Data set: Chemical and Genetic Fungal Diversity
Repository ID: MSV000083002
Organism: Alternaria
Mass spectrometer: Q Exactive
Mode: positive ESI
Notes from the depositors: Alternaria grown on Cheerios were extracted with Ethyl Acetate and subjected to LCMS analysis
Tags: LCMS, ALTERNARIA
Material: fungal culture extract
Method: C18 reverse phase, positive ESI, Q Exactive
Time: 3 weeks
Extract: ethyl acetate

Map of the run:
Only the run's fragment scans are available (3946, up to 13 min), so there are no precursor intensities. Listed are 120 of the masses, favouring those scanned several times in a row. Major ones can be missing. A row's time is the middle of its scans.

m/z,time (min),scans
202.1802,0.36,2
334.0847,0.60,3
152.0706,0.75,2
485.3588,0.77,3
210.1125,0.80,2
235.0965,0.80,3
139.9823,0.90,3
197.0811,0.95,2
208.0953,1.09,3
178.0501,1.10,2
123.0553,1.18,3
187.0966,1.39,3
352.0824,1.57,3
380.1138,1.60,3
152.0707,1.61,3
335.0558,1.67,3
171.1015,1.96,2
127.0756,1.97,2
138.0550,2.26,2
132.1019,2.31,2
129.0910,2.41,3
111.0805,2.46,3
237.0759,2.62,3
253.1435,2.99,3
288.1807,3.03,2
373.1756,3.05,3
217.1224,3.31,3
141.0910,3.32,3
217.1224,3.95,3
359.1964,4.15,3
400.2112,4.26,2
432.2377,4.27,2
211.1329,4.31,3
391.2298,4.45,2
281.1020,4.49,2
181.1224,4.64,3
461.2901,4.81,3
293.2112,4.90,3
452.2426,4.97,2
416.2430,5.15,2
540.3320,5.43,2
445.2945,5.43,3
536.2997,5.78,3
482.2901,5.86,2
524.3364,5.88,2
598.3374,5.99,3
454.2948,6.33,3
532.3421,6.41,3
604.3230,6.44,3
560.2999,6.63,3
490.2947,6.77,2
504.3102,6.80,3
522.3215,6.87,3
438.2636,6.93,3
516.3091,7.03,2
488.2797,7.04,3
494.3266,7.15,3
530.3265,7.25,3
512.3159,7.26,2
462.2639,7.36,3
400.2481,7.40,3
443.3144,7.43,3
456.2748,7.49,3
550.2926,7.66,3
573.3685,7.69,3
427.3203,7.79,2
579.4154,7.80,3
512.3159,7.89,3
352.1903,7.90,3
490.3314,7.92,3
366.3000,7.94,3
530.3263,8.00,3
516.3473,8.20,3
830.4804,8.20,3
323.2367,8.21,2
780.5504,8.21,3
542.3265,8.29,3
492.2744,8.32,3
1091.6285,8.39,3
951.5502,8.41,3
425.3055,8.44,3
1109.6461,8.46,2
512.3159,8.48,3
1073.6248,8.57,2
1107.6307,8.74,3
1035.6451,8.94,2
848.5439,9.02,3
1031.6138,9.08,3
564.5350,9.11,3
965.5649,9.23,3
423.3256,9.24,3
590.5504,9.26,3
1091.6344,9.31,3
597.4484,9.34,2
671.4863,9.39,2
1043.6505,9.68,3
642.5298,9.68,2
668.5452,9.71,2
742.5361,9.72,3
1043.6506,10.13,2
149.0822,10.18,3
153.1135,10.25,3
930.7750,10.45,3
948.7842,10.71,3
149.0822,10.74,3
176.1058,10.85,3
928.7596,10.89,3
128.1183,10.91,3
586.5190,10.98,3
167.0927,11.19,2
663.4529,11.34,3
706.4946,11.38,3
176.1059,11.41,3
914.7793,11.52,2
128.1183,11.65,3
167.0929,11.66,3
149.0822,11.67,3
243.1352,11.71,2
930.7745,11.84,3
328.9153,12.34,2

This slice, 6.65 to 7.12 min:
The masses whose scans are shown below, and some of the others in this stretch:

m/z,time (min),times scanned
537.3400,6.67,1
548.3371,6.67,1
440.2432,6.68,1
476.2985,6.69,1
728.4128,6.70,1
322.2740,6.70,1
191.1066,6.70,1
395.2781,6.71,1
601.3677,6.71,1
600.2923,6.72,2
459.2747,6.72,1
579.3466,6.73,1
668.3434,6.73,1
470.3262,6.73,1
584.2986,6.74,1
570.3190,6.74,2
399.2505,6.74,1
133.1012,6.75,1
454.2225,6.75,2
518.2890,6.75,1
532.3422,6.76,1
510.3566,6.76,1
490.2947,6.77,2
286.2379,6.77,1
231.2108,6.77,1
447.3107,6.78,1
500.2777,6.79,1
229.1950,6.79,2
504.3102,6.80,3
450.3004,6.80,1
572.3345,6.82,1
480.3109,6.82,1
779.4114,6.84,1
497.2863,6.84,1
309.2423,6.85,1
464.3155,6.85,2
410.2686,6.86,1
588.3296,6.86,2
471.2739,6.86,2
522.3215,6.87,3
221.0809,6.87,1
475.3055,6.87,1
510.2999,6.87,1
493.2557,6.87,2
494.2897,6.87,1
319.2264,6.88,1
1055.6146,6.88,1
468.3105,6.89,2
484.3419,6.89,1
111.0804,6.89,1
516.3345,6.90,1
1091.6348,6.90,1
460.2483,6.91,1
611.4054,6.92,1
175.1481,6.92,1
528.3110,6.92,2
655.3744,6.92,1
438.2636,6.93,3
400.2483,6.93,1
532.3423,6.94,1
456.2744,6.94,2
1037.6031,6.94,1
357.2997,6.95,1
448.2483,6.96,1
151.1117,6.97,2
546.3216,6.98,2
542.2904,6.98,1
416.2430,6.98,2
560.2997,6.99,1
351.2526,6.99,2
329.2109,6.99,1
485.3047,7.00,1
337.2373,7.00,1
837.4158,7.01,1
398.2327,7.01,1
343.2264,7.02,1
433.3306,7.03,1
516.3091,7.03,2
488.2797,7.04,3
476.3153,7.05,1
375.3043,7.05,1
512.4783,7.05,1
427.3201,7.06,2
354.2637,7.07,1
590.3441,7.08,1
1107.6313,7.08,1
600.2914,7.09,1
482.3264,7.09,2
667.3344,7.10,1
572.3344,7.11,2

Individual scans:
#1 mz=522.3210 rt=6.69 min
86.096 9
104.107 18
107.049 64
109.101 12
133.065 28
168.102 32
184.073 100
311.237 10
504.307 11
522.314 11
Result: Formula only (level 4): ion C32H44NO5+; adduct uncertain.
Assigned peaks: 311.237 C22H31O+ | 168.102 C9H14NO2+ | 133.065 C9H9O+ | 109.101 C8H13+ | 107.049 C7H7O+ | 104.107 C5H14NO+ | 86.096 C5H12N+

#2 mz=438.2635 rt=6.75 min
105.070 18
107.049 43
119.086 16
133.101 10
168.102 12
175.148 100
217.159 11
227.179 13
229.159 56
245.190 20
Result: Best ion formula, uncertain: C27H36NO4+.
Assigned peaks: 245.190 C17H25O+ | 229.159 C16H21O+ | 227.179 C17H23+ | 217.159 C15H21O+ | 175.148 C13H19+ | 168.102 C9H14NO2+ | 119.086 C9H11+ | 107.049 C7H7O+ | 105.070 C8H9+

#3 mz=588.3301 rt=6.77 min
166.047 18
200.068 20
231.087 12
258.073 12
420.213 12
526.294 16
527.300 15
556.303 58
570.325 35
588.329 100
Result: Losses from the precursor: CH4O to 556.303. Formula: undetermined. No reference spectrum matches.

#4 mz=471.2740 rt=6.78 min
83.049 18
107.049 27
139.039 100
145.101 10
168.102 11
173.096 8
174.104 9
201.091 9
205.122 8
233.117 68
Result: Ion formula C28H39O6+; adduct and structure open.
Assigned peaks: 233.117 C14H17O3+ | 205.122 C13H17O2+ | 201.091 C13H13O2+ | 173.096 C12H13O+ | 145.101 C11H13+ | 139.039 C7H7O3+ | 107.049 C7H7O+ | 83.049 C5H7O+

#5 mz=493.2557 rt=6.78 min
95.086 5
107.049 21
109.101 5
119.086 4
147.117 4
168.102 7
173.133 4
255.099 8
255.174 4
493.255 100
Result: Ion C28H38NaO6+, likely [M+Na]+ of C28H38O6; structure open.
Assigned peaks: 493.255 C28H38NaO6+ precursor | 255.174 C18H23O+ | 255.099 C14H16NaO3+ | 173.133 C13H17+ | 119.086 C9H11+ | 109.101 C8H13+ | 107.049 C7H7O+ | 95.086 C7H11+

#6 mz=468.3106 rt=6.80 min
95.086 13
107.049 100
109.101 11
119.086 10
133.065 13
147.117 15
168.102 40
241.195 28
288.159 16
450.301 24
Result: Ion formula C29H42NO4+; adduct and structure open.
Assigned peaks: 450.301 C29H40NO3+ | 288.159 C17H22NO3+ | 241.195 C18H25+ | 168.102 C9H14NO2+ | 133.065 C9H9O+ | 119.086 C9H11+ | 109.101 C8H13+ | 107.049 C7H7O+ | 95.086 C7H11+

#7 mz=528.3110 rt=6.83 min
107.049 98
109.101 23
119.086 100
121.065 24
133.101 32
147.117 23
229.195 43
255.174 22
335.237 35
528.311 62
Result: Ion formula C34H42NO4+; adduct and structure open.
Assigned peaks: 528.311 C34H42NO4+ precursor | 335.237 C24H31O+ | 255.174 C18H23O+ | 229.195 C17H25+ | 121.065 C8H9O+ | 119.086 C9H11+ | 109.101 C8H13+ | 107.049 C7H7O+

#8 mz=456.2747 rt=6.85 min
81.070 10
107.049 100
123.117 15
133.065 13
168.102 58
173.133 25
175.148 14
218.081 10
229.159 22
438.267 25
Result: Ion formula C27H38NO5+; adduct and structure open.
Assigned peaks: 229.159 C16H21O+ | 218.081 C12H12NO3+ | 175.148 C13H19+ | 173.133 C13H17+ | 168.102 C9H14NO2+ | 133.065 C9H9O+ | 123.117 C9H15+ | 107.049 C7H7O+ | 81.070 C6H9+

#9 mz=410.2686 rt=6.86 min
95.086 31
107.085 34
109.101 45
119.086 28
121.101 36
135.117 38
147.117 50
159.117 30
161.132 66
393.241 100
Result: Best ion formula, uncertain: C26H36NO3+.
Assigned peaks: 161.132 C12H17+ | 159.117 C12H15+ | 119.086 C9H11+ | 109.101 C8H13+ | 107.085 C8H11+ | 95.086 C7H11+

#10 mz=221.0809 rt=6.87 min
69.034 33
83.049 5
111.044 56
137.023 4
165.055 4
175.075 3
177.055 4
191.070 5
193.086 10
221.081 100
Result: Ion formula C12H13O4+; adduct and structure open.
Assigned peaks: 221.081 C12H13O4+ precursor | 193.086 C11H13O3+ | 191.070 C11H11O3+ | 177.055 C10H9O3+ | 175.075 C11H11O2+ | 165.055 C9H9O3+ | 137.023 C7H5O3+ | 111.044 C6H7O2+ | 83.049 C5H7O+ | 69.034 C4H5O+

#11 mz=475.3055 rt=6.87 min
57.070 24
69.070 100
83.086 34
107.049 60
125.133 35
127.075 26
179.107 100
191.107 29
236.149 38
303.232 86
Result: Ion formula C28H43O6+; adduct and structure open.
Assigned peaks: 303.232 C20H31O2+ | 191.107 C12H15O2+ | 179.107 C11H15O2+ | 127.075 C7H11O2+ | 125.133 C9H17+ | 107.049 C7H7O+ | 83.086 C6H11+ | 69.070 C5H9+ | 57.070 C4H9+

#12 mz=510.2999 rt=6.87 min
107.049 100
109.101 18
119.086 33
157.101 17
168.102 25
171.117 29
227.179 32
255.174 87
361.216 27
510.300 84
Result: Ion formula C34H40NO3+; adduct and structure open. Another ion of the same compound would help confirm this.
Assigned peaks: 510.300 C34H40NO3+ precursor | 361.216 C25H29O2+ | 255.174 C18H23O+ | 227.179 C17H23+ | 171.117 C13H15+ | 168.102 C9H14NO2+ | 157.101 C12H13+ | 119.086 C9H11+ | 109.101 C8H13+ | 107.049 C7H7O+

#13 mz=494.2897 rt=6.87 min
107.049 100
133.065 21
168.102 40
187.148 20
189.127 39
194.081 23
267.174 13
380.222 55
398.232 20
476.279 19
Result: Ion formula C30H40NO5+; adduct and structure open.
Assigned peaks: 476.279 C30H38NO4+ | 398.232 C24H32NO4+ | 380.222 C24H30NO3+ | 267.174 C19H23O+ | 194.081 C10H12NO3+ | 189.127 C13H17O+ | 187.148 C14H19+ | 168.102 C9H14NO2+ | 133.065 C9H9O+ | 107.049 C7H7O+

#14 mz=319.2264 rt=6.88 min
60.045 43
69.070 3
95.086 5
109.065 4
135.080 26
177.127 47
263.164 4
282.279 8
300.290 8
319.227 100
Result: Ion C20H31O3+, likely [M+H]+ of C20H30O3; structure open.
Assigned peaks: 319.227 C20H31O3+ precursor | 263.164 C16H23O3+ | 177.127 C12H17O+ | 135.080 C9H11O+ | 109.065 C7H9O+ | 95.086 C7H11+ | 69.070 C5H9+

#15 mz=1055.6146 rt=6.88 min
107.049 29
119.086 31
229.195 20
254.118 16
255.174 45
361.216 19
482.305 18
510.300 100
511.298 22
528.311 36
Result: Ion formula C68H83N2O8+; adduct and structure open. Another ion of the same compound would help confirm this.
Assigned peaks: 510.300 C34H40NO3+ | 482.305 C33H40NO2+ | 361.216 C25H29O2+ | 255.174 C18H23O+ | 254.118 C16H16NO2+ | 229.195 C17H25+ | 119.086 C9H11+ | 107.049 C7H7O+

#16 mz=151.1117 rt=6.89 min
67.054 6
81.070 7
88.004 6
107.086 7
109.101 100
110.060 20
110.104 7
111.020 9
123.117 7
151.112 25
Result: Ion formula C10H15O+; adduct and structure open.
Assigned peaks: 151.112 C10H15O+ precursor | 123.117 C9H15+ | 109.101 C8H13+ | 107.086 C8H11+ | 81.070 C6H9+ | 67.054 C5H7+

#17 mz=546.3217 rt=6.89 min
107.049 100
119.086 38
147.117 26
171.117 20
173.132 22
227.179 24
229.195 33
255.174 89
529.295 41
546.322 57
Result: Ion formula C34H44NO5+; adduct and structure open.
Assigned peaks: 546.322 C34H44NO5+ precursor | 529.295 C34H41O5+ | 255.174 C18H23O+ | 229.195 C17H25+ | 227.179 C17H23+ | 173.132 C13H17+ | 171.117 C13H15+ | 119.086 C9H11+ | 107.049 C7H7O+

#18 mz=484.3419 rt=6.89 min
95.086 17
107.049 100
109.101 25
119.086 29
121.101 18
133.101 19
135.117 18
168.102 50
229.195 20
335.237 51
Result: Ion formula C30H46NO4+; adduct and structure open.
Assigned peaks: 335.237 C24H31O+ | 229.195 C17H25+ | 168.102 C9H14NO2+ | 119.086 C9H11+ | 109.101 C8H13+ | 107.049 C7H7O+ | 95.086 C7H11+

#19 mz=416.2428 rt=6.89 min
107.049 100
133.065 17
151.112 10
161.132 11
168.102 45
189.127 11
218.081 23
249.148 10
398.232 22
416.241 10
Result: Ion formula C24H34NO5+; adduct and structure open.
Assigned peaks: 416.241 C24H34NO5+ precursor | 398.232 C24H32NO4+ | 249.148 C15H21O3+ | 218.081 C12H12NO3+ | 189.127 C13H17O+ | 168.102 C9H14NO2+ | 161.132 C12H17+ | 151.112 C10H15O+ | 133.065 C9H9O+ | 107.049 C7H7O+

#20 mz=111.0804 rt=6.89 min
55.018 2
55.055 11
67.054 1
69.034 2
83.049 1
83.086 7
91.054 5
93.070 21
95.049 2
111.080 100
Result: Ion formula C7H11O+; adduct and structure open.
Assigned peaks: 111.080 C7H11O+ precursor | 95.049 C6H7O+ | 93.070 C7H9+ | 83.086 C6H11+ | 83.049 C5H7O+ | 69.034 C4H5O+ | 67.054 C5H7+ | 55.055 C4H7+ | 55.018 C3H3O+

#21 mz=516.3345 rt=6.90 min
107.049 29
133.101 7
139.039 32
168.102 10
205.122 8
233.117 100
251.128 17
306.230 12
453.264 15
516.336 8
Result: Low-mass fragments fit 139.039 C7H7O3+, 107.049 C7H7O+. Formula: undetermined. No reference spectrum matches.

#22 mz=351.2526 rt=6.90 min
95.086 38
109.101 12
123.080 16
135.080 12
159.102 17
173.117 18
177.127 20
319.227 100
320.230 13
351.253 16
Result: Ion C21H35O4+, likely [M+H]+ of C21H34O4; structure open.
Assigned peaks: 351.253 C21H35O4+ precursor | 319.227 C20H31O3+ | 177.127 C12H17O+ | 173.117 C9H17O3+ | 159.102 C8H15O3+ | 135.080 C9H11O+ | 123.080 C8H11O+ | 109.101 C8H13+ | 95.086 C7H11+

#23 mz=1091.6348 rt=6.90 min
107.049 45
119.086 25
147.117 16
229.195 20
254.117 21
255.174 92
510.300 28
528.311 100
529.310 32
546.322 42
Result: Low-mass fragments fit 119.086 C9H11+, 107.049 C7H7O+. Formula: undetermined. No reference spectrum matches.

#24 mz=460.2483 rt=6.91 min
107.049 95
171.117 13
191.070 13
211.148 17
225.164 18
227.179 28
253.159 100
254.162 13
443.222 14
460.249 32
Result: Ion C29H34NO4+, likely [M+H]+ of C29H33NO4; structure open.
Assigned peaks: 460.249 C29H34NO4+ precursor | 443.222 C29H31O4+ | 253.159 C18H21O+ | 227.179 C17H23+ | 225.164 C17H21+ | 211.148 C16H19+ | 191.070 C11H11O3+ | 171.117 C13H15+ | 107.049 C7H7O+

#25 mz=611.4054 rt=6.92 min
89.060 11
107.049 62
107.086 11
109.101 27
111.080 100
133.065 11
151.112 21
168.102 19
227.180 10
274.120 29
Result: Formula candidates: C36H55N2O6+, score 0.53. Under C36H55N2O6+: peaks explained: 227.180 C17H23+, 168.102 C9H14NO2+, 151.112 C10H15O+, 133.065 C9H9O+, 111.080 C7H11O+, 109.101 C8H13+, 107.086 C8H11+, 107.049 C7H7O+. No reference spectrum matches.

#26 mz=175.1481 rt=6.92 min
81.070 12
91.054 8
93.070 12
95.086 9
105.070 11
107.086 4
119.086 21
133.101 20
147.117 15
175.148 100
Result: Ion formula C13H19+; adduct and structure open.
Assigned peaks: 175.148 C13H19+ precursor | 119.086 C9H11+ | 107.086 C8H11+ | 105.070 C8H9+ | 95.086 C7H11+ | 93.070 C7H9+ | 91.054 C7H7+ | 81.070 C6H9+

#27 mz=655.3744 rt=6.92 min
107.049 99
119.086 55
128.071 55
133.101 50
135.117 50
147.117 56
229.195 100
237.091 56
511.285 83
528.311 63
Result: Formula candidates: C40H51N2O6+, score 0.54. The first would be C40H50N2O6 as [M+H]+. Under C40H51N2O6+: peaks explained: 528.311 C34H42NO4+, 511.285 C34H39O4+, 237.091 C16H13O2+, 229.195 C17H25+, 128.071 C6H10NO2+, 119.086 C9H11+, 107.049 C7H7O+. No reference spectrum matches.

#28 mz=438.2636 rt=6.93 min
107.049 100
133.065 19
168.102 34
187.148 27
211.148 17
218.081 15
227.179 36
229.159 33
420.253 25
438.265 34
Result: Best ion formula, uncertain: C27H36NO4+.
Assigned peaks: 438.265 C27H36NO4+ precursor | 420.253 C27H34NO3+ | 229.159 C16H21O+ | 227.179 C17H23+ | 218.081 C12H12NO3+ | 211.148 C16H19+ | 187.148 C14H19+ | 168.102 C9H14NO2+ | 133.065 C9H9O+ | 107.049 C7H7O+

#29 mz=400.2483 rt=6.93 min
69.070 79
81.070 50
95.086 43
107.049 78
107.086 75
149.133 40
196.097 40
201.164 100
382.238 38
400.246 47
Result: Ion formula C24H34NO4+; adduct and structure open. A better scan would help confirm this.
Assigned peaks: 400.246 C24H34NO4+ precursor | 382.238 C24H32NO3+ | 201.164 C15H21+ | 196.097 C10H14NO3+ | 149.133 C11H17+ | 107.086 C8H11+ | 107.049 C7H7O+ | 95.086 C7H11+ | 81.070 C6H9+ | 69.070 C5H9+

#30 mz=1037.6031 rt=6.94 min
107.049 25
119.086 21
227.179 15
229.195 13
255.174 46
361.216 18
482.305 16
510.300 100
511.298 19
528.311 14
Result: Low-mass fragments fit 119.086 C9H11+, 107.049 C7H7O+. Formula: undetermined. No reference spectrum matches.

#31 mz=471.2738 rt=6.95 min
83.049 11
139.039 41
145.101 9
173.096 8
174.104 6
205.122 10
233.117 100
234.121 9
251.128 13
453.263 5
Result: Elutes with scan 5, and together they fit one molecule, C28H38O6, as [M+Na]+ there and [M+H]+ here. That would make the ion C28H39O6+.
Assigned peaks: 453.263 C28H37O5+ | 251.128 C14H19O4+ | 233.117 C14H17O3+ | 205.122 C13H17O2+ | 173.096 C12H13O+ | 145.101 C11H13+ | 139.039 C7H7O3+ | 83.049 C5H7O+

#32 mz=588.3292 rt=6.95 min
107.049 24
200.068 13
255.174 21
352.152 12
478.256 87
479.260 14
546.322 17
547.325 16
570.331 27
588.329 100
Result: Low-mass fragments fit 107.049 C7H7O+. Formula: undetermined. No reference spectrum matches.

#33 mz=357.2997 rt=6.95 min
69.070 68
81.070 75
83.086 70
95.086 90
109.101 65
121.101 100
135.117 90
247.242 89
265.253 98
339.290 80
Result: Ion formula C21H41O4+; adduct and structure open. Likely class: Glycerolipids.
Assigned peaks: 339.290 C21H39O3+ | 265.253 C18H33O+ | 247.242 C18H31+ | 109.101 C8H13+ | 95.086 C7H11+ | 83.086 C6H11+ | 81.070 C6H9+ | 69.070 C5H9+

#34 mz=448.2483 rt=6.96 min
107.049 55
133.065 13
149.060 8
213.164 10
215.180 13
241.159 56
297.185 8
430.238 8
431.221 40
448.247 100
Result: Ion formula C28H34NO4+; adduct and structure open.
Candidates for C28H33NO4 [M+H]+, with the chance of each: Hirsutellone B, C=CC1C=CC2C3CC(C)CCC3C3Oc4ccc(cc4)CC4(O)CC(C(=O)N4)C(=O)C1C23, p=13% | CC=CC1C=CC2C3CCCCC3C3Oc4ccc(cc4)CC4(O)CC(C(=O)N4)C(=O)C1C23, p=6% | C=CC1C=CC2C3CC(C)CCC3C3OC4=CC=C(CC4)CC4C(=O)NC(=O)C4C(=O)C1C23, p=4% | C=CC1C=CC2C3CC(C)CCC3C3Oc4ccc(cc4)CC(O)C=C(C(N)=O)C(=O)C1C23, p=3% | not listed, p=74%
Assigned peaks: 448.247 C28H34NO4+ precursor | 431.221 C28H31O4+ | 430.238 C28H32NO3+ | 297.185 C20H25O2+ | 241.159 C17H21O+ | 215.180 C16H23+ | 213.164 C16H21+ | 149.060 C9H9O2+ | 133.065 C9H9O+ | 107.049 C7H7O+

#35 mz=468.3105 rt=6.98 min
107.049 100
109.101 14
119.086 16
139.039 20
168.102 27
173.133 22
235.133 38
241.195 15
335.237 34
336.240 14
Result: Ion C29H42NO4+, likely [M+H]+ of C29H41NO4; structure open.
Assigned peaks: 335.237 C24H31O+ | 241.195 C18H25+ | 235.133 C14H19O3+ | 173.133 C13H17+ | 168.102 C9H14NO2+ | 139.039 C7H7O3+ | 119.086 C9H11+ | 109.101 C8H13+ | 107.049 C7H7O+

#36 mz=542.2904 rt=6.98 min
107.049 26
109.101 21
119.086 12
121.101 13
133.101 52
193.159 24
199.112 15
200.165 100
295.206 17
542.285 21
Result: Formula candidates: C34H40NO5+, score 0.89. Under C34H40NO5+: fragment formulas: 295.206 C21H27O+, 200.165 C11H22NO2+, 199.112 C14H15O+, 193.159 C13H21O+, 119.086 C9H11+, 109.101 C8H13+, 107.049 C7H7O+. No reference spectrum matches.

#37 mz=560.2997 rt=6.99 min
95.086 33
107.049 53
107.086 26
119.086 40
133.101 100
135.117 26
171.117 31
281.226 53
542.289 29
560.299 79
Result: Best ion formula, uncertain: C34H42NO6+.
Assigned peaks: 560.299 C34H42NO6+ precursor | 542.289 C34H40NO5+ | 281.226 C21H29+ | 171.117 C13H15+ | 119.086 C9H11+ | 107.086 C8H11+ | 107.049 C7H7O+ | 95.086 C7H11+

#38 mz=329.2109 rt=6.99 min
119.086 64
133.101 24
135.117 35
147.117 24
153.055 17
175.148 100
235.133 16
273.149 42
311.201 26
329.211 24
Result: Ion formula C21H29O3+; adduct and structure open.
Assigned peaks: 329.211 C21H29O3+ precursor | 311.201 C21H27O2+ | 273.149 C17H21O3+ | 235.133 C14H19O3+ | 175.148 C13H19+ | 153.055 C8H9O3+ | 119.086 C9H11+

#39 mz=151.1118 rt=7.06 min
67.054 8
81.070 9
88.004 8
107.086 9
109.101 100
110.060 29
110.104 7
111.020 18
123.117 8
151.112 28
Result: Ion formula C10H15O+; adduct and structure open.
Assigned peaks: 151.112 C10H15O+ precursor | 123.117 C9H15+ | 109.101 C8H13+ | 107.086 C8H11+ | 81.070 C6H9+ | 67.054 C5H7+

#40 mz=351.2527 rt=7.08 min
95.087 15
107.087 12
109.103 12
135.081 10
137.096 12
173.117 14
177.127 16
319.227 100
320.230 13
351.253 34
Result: Ion C21H35O4+, likely [M+H]+ of C21H34O4; structure open.
Assigned peaks: 351.253 C21H35O4+ precursor | 319.227 C20H31O3+ | 177.127 C12H17O+ | 173.117 C9H17O3+ | 137.096 C9H13O+ | 135.081 C9H11O+

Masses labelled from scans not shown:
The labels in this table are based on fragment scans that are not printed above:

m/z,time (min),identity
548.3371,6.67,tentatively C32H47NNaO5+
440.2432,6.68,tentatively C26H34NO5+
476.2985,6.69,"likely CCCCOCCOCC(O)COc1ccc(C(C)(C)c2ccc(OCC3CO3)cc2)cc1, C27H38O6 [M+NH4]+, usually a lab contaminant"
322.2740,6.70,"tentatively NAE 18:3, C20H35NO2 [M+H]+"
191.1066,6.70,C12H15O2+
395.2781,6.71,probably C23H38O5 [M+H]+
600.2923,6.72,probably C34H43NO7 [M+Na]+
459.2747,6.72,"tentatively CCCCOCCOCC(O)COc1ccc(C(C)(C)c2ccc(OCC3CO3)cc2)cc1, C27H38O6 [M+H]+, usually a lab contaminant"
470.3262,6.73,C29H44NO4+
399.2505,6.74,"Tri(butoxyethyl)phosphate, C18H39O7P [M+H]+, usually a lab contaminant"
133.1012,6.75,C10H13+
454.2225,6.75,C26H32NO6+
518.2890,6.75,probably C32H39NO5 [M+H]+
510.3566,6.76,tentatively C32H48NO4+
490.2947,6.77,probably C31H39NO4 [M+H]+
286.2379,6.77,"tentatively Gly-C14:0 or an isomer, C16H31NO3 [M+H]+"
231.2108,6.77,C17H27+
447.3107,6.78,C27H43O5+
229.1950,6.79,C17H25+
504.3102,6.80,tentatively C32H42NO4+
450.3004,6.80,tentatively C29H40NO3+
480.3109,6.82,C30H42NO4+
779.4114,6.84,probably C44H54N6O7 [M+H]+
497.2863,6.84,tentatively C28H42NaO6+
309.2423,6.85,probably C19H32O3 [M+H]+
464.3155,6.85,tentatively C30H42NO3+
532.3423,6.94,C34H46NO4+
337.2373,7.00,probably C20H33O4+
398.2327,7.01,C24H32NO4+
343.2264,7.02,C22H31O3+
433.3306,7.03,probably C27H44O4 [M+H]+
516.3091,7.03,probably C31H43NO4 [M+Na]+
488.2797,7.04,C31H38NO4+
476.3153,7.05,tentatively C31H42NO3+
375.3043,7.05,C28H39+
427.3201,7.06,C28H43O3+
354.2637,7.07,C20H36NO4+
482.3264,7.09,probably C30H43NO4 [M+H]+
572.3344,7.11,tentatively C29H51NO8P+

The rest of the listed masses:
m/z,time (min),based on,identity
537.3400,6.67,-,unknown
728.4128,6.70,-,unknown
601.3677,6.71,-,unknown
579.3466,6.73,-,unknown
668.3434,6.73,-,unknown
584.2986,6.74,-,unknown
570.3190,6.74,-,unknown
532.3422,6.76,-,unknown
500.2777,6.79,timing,probably [M+H-H2O]+ of the molecule that gives 518.2890 (C32H39NO5)
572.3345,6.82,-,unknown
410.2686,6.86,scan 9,tentatively C26H36NO3+
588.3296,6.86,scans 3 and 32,unknown
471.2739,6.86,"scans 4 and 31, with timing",probably [M+H]+ of the molecule that gives 493.2557 (C28H38O6)
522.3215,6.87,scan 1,C32H44NO5+
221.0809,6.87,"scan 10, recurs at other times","C12H13O4+ (perhaps background, or a peak's tail)"
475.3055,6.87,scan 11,C28H43O6+
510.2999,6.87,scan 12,probably C34H40NO3+
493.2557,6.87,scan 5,probably C28H38O6 [M+Na]+
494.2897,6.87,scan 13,C30H40NO5+
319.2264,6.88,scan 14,probably C20H30O3 [M+H]+
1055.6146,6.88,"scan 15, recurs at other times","probably C68H83N2O8+ (perhaps background, or a peak's tail)"
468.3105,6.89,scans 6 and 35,probably C29H41NO4 [M+H]+
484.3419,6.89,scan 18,C30H46NO4+
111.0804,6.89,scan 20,C7H11O+
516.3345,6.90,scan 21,unknown
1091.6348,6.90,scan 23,unknown
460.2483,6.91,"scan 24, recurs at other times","probably C29H33NO4 [M+H]+ (perhaps background, or a peak's tail)"
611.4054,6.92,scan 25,unknown
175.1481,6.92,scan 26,C13H19+
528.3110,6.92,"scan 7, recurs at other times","C34H42NO4+ (perhaps background, or a peak's tail)"
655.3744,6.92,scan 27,unknown
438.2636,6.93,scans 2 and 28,tentatively C27H36NO4+
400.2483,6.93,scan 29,probably C24H34NO4+
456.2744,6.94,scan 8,C27H38NO5+
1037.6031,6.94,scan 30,unknown
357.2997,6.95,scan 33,C21H41O4+
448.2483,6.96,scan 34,C28H34NO4+
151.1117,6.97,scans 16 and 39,C10H15O+
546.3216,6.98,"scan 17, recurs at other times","C34H44NO5+ (perhaps background, or a peak's tail)"
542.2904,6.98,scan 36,unknown
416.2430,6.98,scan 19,C24H34NO5+
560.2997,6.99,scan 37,tentatively C34H42NO6+
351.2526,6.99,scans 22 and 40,probably C21H34O4 [M+H]+
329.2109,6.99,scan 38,C21H29O3+
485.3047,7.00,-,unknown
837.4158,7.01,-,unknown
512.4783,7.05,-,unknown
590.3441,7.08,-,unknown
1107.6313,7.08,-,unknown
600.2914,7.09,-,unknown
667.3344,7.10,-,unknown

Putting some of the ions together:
- At 6.75 min, 2 masses probably come from one molecule, C32H39NO5: 518.2890 [M+H]+ and 500.2777 [M+H-H2O]+.
- At 6.87 min, 2 masses probably come from one molecule, C28H38O6: 493.2557 [M+Na]+ and 471.2739 [M+H]+.